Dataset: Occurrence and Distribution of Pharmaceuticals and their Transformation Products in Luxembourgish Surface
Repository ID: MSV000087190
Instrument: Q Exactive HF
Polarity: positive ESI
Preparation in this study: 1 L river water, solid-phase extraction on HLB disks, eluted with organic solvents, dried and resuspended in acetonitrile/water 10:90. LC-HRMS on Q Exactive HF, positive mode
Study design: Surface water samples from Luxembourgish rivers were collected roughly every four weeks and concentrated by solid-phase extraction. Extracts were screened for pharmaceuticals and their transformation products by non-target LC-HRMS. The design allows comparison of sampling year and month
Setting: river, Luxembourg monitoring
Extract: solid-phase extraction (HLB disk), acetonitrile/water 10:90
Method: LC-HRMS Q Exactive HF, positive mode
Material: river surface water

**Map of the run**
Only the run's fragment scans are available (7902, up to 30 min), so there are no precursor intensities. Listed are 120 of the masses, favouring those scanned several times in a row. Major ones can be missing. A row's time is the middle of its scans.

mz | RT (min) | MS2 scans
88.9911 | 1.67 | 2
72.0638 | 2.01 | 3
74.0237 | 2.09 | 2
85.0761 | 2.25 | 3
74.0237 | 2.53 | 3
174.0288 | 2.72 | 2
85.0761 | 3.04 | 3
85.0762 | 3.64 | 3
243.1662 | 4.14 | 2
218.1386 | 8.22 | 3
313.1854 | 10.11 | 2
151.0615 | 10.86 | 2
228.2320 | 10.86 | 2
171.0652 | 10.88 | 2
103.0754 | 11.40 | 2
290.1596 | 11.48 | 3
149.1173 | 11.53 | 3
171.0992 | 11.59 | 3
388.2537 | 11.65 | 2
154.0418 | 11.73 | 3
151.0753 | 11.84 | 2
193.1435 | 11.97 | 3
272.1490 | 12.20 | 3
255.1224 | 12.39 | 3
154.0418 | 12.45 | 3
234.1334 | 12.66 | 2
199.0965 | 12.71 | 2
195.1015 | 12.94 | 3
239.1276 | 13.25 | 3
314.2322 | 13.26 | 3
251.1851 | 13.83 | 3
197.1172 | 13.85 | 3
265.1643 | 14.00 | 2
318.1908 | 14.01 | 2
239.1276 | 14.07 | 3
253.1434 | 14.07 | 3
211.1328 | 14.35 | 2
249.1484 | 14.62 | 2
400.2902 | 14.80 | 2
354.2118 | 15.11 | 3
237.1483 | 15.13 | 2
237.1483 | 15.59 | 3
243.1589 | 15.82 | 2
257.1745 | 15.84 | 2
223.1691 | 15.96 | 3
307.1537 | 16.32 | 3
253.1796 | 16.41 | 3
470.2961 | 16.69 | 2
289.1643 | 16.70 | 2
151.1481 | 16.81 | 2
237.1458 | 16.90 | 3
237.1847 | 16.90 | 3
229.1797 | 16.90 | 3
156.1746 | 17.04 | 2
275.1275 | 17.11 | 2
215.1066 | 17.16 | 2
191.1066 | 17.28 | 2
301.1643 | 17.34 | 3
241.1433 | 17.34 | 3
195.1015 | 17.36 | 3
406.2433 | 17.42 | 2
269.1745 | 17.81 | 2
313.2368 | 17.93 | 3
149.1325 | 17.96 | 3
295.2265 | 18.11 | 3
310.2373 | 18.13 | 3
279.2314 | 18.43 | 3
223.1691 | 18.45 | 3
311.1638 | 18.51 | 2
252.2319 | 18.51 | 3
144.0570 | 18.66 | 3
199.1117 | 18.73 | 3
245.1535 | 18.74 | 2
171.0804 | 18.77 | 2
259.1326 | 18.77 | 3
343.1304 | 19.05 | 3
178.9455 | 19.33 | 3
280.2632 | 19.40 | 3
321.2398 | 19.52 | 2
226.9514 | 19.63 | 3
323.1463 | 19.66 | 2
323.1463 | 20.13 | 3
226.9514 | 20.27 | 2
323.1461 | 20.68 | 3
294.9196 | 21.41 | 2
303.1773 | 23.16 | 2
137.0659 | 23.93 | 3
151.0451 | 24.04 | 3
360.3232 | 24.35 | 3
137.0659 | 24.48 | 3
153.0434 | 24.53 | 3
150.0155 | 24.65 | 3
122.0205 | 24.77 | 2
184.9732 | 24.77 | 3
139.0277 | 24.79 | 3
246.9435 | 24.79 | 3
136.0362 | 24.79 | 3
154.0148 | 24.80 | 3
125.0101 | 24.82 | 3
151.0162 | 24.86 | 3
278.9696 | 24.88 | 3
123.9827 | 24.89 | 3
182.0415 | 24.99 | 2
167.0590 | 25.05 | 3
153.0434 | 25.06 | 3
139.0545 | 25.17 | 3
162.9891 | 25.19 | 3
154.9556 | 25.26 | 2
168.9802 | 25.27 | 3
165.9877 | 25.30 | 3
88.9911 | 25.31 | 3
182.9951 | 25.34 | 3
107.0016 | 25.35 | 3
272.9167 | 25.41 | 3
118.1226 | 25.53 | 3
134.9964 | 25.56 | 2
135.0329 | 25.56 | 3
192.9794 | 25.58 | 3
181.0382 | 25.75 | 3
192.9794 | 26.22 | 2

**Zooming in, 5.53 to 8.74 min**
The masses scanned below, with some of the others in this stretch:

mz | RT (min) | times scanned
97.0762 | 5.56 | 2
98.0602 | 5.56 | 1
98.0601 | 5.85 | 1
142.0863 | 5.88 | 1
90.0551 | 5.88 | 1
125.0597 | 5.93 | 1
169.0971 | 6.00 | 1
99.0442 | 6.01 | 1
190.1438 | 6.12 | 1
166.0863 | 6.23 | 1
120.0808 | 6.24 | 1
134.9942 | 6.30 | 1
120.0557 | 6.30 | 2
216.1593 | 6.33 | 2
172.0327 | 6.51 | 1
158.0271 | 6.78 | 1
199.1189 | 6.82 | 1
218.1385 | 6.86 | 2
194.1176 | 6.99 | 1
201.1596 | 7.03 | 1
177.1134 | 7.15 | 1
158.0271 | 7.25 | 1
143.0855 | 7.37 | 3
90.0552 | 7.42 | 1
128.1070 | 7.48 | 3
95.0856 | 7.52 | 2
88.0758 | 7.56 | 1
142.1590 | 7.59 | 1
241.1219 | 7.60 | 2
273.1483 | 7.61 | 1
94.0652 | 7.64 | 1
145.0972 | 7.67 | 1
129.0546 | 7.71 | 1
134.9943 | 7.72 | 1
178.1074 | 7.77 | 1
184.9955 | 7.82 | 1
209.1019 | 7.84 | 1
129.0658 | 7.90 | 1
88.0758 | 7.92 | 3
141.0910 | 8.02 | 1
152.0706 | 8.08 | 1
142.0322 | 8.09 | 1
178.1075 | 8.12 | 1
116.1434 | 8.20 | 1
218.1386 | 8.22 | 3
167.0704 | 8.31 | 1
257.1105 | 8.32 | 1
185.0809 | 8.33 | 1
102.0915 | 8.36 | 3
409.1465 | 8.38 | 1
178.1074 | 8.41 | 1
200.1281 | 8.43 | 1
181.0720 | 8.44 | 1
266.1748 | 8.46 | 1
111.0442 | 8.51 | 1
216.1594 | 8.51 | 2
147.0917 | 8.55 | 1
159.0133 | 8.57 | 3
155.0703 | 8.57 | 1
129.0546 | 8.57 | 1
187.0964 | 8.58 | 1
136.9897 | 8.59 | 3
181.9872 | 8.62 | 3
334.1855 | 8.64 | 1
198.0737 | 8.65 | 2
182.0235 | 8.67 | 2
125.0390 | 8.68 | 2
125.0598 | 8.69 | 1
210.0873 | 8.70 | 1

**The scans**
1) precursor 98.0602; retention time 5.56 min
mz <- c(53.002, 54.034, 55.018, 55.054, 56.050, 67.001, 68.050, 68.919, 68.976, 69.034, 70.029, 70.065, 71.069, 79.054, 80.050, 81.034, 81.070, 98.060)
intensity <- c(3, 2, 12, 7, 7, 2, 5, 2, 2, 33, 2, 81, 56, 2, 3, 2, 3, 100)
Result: Fragments: 70.065 C4H8N+, 69.034 C4H5O+, 68.050 C4H6N+, 56.050 C3H6N+, 55.054 C4H7+, 55.018 C3H3O+. The ion is C5H8NO+.

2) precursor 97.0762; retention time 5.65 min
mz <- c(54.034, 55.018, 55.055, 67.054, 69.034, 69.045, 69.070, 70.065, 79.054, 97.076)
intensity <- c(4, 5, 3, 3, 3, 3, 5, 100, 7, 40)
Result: Fragment formulas: 70.065 C4H8N+, 54.034 C3H4N+. Ion C5H9N2+, likely [M+H]+ of C5H8N2; structure open.
Chance of each structure for C5H8N2 [M+H]+:
- 30% pyrrolidine-2-carbonitrile, N#CC1CCCN1
- 70% not listed

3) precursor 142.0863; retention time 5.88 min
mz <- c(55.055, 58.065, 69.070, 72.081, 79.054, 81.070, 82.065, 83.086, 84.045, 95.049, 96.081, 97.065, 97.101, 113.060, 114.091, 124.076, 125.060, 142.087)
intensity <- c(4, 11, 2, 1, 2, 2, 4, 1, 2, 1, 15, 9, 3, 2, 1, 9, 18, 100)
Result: Assigned product ions: 125.060 C7H9O2+, 96.081 C6H10N+. The ion is C7H12NO2+.

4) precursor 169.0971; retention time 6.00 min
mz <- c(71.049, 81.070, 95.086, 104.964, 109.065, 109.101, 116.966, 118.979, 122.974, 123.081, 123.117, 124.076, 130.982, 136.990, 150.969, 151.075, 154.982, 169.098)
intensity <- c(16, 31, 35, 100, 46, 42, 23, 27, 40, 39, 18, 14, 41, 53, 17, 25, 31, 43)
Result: Fragments: 109.065 C7H9O+, 95.086 C7H11+, 81.070 C6H9+. Best ion formula, uncertain: C8H13N2O2+.

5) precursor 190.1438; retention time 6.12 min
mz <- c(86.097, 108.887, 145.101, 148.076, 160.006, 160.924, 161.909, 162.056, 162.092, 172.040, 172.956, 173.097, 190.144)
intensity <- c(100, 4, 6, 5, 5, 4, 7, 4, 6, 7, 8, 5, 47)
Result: Ion C9H20NO3+, likely [M+H]+ of C9H19NO3; structure open. Likely class: Carboxylic acids and derivatives.
Chance of each structure for C9H19NO3 [M+H]+:
- 10% CC(C)CC(NC(C)CO)C(=O)O
- 9% CCC(C)C(NC(C)CO)C(=O)O
- 81% not listed

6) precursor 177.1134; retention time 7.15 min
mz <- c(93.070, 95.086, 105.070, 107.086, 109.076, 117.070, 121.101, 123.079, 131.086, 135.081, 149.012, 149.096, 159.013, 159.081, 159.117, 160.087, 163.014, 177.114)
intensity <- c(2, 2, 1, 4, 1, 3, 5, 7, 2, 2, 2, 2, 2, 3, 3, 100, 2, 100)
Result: The ion is C9H13N4+.

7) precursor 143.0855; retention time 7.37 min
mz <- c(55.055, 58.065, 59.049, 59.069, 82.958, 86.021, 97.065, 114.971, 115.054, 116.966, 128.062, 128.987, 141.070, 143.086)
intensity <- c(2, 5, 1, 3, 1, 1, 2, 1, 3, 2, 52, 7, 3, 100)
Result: Best ion formula, uncertain: C11H11+. This ion alone may not settle the call.

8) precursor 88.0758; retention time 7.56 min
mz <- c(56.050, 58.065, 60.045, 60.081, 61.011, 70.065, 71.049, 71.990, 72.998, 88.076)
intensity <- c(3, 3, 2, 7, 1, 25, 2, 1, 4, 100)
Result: Assigned ions: 70.065 C4H8N+, 60.081 C3H10N+, 58.065 C3H8N+, 56.050 C3H6N+. Ion C4H10NO+, likely [M+H]+ of C4H9NO; structure open.
Chance of each structure for C4H9NO [M+H]+:
- 7% 3-iminobutan-2-ol, CC(=N)C(C)O
- 7% 4-iminobutan-2-ol, CC(O)CC=N
- 5% 4-iminobutan-1-ol, N=CCCCO
- 81% not listed

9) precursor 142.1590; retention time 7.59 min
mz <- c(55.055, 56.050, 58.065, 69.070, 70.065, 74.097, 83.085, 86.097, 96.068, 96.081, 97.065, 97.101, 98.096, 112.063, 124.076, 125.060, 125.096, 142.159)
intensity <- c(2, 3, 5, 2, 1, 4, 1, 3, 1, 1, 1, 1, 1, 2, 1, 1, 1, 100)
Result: Peaks explained: 74.097 C4H12N+, 58.065 C3H8N+. The ion is C9H20N+.

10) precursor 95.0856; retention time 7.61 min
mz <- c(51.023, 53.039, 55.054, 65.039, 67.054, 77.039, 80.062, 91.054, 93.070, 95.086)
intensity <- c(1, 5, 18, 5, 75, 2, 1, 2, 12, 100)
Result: Assigned ions: 67.054 C5H7+, 55.054 C4H7+. The ion is C7H11+.

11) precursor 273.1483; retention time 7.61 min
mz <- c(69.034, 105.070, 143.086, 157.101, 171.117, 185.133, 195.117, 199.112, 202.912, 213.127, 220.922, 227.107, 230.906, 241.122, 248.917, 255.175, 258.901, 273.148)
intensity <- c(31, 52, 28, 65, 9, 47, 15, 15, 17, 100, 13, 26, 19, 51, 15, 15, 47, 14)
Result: Assigned ions: 213.127 C15H17O+, 157.101 C12H13+, 105.070 C8H9+. Best ion formula, uncertain: C17H21O3+.

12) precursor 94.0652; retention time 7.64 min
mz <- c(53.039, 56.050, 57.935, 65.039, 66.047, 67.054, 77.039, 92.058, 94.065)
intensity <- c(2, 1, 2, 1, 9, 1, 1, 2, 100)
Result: Fragments: 77.039 C6H5+, 67.054 C5H7+, 65.039 C5H5+, 56.050 C3H6N+, 53.039 C4H5+. Likely Aniline, Nc1ccccc1 or a close isomer (C6H7N, [M+H]+).
Chance of each structure for C6H7N [M+H]+:
- 43% Aniline, Nc1ccccc1
- 57% not listed

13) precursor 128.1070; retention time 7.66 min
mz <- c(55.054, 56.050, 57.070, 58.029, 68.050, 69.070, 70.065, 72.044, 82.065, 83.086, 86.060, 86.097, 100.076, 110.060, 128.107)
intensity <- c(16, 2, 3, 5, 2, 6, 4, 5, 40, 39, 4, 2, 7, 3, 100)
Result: Peaks explained: 100.076 C5H10NO+, 83.086 C6H11+, 82.065 C5H8N+, 55.054 C4H7+. The ion is C7H14NO+.
Chance of each structure for C7H13NO [M+H]+:
- 21% N-Cyclohexylformamide, O=CNC1CCCCC1
- 79% not listed

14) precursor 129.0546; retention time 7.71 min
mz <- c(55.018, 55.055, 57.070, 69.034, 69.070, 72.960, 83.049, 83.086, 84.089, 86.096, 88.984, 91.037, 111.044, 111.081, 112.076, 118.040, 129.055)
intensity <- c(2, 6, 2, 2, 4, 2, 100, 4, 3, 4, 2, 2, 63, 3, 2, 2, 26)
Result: Fragment formulas: 111.044 C6H7O2+, 83.049 C5H7O+, 55.055 C4H7+. The ion is C6H9O3+.

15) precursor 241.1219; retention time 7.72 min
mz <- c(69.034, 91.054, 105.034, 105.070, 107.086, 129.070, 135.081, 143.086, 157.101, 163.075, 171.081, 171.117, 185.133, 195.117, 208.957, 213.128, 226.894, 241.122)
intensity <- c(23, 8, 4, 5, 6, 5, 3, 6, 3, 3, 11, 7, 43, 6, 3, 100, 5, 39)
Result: Assigned ions: 213.128 C15H17O+, 185.133 C14H17+, 69.034 C4H5O+. The ion is C16H17O2+.

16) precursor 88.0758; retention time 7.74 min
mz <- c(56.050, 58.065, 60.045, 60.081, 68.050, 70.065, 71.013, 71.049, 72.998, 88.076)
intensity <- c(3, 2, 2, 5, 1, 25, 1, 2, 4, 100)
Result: Fragment formulas: 70.065 C4H8N+, 60.081 C3H10N+, 58.065 C3H8N+, 56.050 C3H6N+. Ion C4H10NO+, likely [M+H]+ of C4H9NO; structure open.
Chance of each structure for C4H9NO [M+H]+:
- 4% 2-methylazetidin-2-ol, CC1(O)CCN1
- 4% 3-aminobut-3-en-2-ol, C=C(N)C(C)O
- 3% 1-imino-2-methylpropan-2-ol, CC(C)(O)C=N
- 89% not listed

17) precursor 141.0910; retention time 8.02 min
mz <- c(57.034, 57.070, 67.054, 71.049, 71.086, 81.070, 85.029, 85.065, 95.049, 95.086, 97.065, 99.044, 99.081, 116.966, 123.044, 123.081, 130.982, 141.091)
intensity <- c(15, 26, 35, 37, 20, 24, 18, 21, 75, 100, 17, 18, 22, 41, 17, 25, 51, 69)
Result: Assigned product ions: 95.086 C7H11+, 95.049 C6H7O+, 71.049 C4H7O+. Ion C8H13O2+, likely [M+H]+ of C8H12O2; structure open.

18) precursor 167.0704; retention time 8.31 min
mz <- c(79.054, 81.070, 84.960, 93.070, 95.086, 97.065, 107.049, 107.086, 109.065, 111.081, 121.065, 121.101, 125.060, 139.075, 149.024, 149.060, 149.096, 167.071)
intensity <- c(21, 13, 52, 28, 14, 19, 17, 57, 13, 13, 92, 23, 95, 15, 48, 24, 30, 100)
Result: Assigned product ions: 125.060 C7H9O2+, 121.065 C8H9O+, 93.070 C7H9+. The ion is C9H11O3+.

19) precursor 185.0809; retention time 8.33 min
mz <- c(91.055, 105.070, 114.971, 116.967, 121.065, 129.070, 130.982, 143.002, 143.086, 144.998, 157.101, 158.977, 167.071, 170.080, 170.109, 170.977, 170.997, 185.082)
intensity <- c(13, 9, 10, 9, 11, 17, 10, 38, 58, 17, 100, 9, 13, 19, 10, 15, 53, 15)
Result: Fragment formulas: 167.071 C9H11O3+, 121.065 C8H9O+, 91.055 C7H7+. Best ion formula, uncertain: C9H13O4+. Much of the strong signal is not assigned to this ion.

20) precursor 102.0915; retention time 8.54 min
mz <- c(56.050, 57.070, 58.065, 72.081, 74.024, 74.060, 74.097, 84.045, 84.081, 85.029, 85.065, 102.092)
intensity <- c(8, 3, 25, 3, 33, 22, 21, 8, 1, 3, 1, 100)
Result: Fragments: 74.097 C4H12N+, 74.060 C3H8NO+, 58.065 C3H8N+, 56.050 C3H6N+. The ion is C5H12NO+.

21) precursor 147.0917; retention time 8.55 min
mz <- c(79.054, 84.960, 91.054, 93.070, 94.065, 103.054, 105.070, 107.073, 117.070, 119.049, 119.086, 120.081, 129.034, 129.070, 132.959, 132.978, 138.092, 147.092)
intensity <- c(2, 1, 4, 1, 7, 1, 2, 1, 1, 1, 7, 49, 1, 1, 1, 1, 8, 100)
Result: Assigned ions: 120.081 C8H10N+, 105.070 C8H9+, 94.065 C6H8N+, 91.054 C7H7+. The ion is C9H11N2+.
Chance of each structure for C9H12N2O [M+H-H2O]+:
- 10% NC(=O)C(N)Cc1ccccc1
- 90% not listed

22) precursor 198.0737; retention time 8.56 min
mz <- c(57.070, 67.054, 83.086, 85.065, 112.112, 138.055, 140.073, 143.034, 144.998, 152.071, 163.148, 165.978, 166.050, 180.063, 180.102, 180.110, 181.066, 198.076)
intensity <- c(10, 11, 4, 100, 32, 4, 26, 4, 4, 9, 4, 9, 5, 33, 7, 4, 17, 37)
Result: Assigned product ions: 166.050 C8H8NO3+, 152.071 C8H10NO2+, 138.055 C7H8NO2+, 85.065 C5H9O+, 67.054 C5H7+, 57.070 C4H9+. Best ion formula, uncertain: C9H12NO4+.

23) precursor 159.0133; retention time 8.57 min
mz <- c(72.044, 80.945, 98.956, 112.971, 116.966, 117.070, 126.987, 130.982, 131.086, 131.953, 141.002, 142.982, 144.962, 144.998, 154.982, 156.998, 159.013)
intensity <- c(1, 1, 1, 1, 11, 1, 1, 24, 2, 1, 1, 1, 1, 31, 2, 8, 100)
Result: Mass differences fit C2H4 to 130.982, C3H6 to 116.966.

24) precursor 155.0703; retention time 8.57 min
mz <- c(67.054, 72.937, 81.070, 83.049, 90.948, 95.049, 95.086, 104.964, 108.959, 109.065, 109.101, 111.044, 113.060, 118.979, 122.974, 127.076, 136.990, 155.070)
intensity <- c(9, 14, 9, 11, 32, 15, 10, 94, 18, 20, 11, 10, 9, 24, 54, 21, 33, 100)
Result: The ion is C8H11O3+. May be an in-source fragment.

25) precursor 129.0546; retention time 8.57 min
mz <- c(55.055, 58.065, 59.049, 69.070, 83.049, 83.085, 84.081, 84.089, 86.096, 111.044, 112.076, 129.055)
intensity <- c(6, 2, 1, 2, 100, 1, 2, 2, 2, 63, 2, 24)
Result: Fragments: 111.044 C6H7O2+, 83.049 C5H7O+, 55.055 C4H7+. The ion is C6H9O3+.

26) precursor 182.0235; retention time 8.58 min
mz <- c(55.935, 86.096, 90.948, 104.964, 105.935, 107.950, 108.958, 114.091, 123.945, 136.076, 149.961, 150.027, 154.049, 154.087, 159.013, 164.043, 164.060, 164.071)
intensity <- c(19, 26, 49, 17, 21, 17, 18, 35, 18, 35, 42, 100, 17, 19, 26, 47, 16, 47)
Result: Reads as iron adduct ion (FeC4H14O4+). A better scan would help confirm this.

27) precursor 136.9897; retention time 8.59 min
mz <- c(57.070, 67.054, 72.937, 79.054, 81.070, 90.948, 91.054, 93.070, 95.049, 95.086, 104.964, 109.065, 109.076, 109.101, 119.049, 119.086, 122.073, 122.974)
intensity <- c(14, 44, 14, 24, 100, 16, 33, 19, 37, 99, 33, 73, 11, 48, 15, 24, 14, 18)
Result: Mass differences fit CH4O to 104.964, C2H6O to 90.948.

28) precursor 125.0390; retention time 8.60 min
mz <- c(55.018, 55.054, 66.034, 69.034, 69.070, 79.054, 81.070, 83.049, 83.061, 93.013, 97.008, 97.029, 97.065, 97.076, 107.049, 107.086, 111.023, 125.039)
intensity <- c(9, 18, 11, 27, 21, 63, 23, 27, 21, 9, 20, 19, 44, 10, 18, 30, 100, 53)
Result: Mass differences fit C2H4 to 97.008.

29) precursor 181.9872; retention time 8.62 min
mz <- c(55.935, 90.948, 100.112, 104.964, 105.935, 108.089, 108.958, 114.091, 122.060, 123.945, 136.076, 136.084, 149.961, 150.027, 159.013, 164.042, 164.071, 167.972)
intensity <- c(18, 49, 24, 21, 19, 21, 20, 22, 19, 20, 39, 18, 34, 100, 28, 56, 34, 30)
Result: Reads as inorganic or metal-containing ion.

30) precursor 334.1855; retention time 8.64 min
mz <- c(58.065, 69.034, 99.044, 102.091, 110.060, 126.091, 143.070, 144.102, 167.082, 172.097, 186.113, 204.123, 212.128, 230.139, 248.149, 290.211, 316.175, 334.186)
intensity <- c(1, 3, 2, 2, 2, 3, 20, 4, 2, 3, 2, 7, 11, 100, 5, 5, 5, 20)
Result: Peaks explained: 316.175 C15H26NO6+, 248.149 C11H22NO5+, 230.139 C11H20NO4+, 212.128 C11H18NO3+, 204.123 C9H18NO4+, 143.070 C7H11O3+. Best ion formula, uncertain: C15H28NO7+.

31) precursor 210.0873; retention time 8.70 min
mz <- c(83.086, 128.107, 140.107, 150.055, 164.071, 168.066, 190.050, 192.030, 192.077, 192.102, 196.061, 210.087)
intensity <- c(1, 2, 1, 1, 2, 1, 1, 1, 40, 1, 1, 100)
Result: Ion C9H12N3O3+, likely [M+H]+ of C9H11N3O3; structure open.

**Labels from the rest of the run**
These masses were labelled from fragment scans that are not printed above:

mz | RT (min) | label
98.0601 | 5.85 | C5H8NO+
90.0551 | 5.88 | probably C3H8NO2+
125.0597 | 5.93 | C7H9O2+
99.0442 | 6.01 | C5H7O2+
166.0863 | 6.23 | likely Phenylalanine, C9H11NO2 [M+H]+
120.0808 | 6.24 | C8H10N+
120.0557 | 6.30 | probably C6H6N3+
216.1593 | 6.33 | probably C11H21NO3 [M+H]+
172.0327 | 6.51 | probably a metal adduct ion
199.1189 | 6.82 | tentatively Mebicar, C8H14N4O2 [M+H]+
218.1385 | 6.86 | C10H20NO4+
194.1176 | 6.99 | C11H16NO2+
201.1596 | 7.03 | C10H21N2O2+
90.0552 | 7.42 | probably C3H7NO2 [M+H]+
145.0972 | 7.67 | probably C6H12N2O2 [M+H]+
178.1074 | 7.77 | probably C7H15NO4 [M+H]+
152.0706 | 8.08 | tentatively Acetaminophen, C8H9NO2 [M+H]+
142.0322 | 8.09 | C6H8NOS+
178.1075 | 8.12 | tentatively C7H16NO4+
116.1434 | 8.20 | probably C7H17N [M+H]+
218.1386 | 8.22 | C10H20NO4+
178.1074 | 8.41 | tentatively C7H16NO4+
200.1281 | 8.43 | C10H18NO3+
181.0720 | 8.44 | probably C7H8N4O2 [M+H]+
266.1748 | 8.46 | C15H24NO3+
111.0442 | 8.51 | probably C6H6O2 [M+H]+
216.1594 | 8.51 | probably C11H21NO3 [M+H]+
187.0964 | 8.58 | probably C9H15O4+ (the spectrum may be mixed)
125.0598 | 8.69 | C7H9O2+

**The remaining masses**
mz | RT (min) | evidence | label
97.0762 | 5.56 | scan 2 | probably C5H8N2 [M+H]+
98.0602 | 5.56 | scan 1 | C5H8NO+
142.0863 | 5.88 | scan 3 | C7H12NO2+
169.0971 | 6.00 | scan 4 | tentatively C8H13N2O2+
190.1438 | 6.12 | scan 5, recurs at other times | probably C9H19NO3 [M+H]+ (perhaps background, or a peak's tail)
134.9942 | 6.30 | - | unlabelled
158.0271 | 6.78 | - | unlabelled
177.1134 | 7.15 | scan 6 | C9H13N4+
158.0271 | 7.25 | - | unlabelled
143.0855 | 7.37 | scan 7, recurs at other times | tentatively C11H11+ (perhaps background, or a peak's tail)
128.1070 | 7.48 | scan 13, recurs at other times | C7H14NO+ (perhaps background, or a peak's tail)
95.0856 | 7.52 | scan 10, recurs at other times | C7H11+ (perhaps background, or a peak's tail)
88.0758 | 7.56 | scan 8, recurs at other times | probably C4H9NO [M+H]+ (perhaps background, or a peak's tail)
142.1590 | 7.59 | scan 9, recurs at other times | C9H20N+ (perhaps background, or a peak's tail)
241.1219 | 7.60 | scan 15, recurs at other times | C16H17O2+ (perhaps background, or a peak's tail)
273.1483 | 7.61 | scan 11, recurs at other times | tentatively C17H21O3+ (perhaps background, or a peak's tail)
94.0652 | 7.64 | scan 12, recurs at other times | likely Aniline or an isomer, C6H7N [M+H]+ (perhaps background, or a peak's tail)
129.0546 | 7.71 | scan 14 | C6H9O3+
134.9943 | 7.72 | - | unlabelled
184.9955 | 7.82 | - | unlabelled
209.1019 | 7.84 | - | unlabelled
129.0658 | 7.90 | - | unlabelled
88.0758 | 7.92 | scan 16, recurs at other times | probably C4H9NO [M+H]+ (perhaps background, or a peak's tail)
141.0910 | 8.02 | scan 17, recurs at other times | probably C8H12O2 [M+H]+ (perhaps background, or a peak's tail)
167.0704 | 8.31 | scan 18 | C9H11O3+
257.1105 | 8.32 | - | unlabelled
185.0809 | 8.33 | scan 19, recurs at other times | tentatively C9H13O4+ (the spectrum may be mixed) (perhaps background, or a peak's tail)
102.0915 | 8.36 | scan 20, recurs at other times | C5H12NO+ (perhaps background, or a peak's tail)
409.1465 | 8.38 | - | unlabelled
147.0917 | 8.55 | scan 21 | C9H11N2+
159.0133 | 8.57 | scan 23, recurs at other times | unlabelled (perhaps background, or a peak's tail)
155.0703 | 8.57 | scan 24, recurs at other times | probably C8H11O3+ (perhaps background, or a peak's tail)
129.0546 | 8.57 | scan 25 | C6H9O3+
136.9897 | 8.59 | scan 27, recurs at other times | unlabelled (perhaps background, or a peak's tail)
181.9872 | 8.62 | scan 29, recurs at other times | probably an inorganic or metal-containing ion (perhaps background, or a peak's tail)
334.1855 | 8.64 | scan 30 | tentatively C15H28NO7+
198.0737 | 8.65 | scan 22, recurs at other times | tentatively C9H12NO4+ (perhaps background, or a peak's tail)
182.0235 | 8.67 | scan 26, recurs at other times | probably an iron adduct ion (perhaps background, or a peak's tail)
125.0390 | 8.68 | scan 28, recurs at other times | unlabelled (perhaps background, or a peak's tail)
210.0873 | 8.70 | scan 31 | probably C9H11N3O3 [M+H]+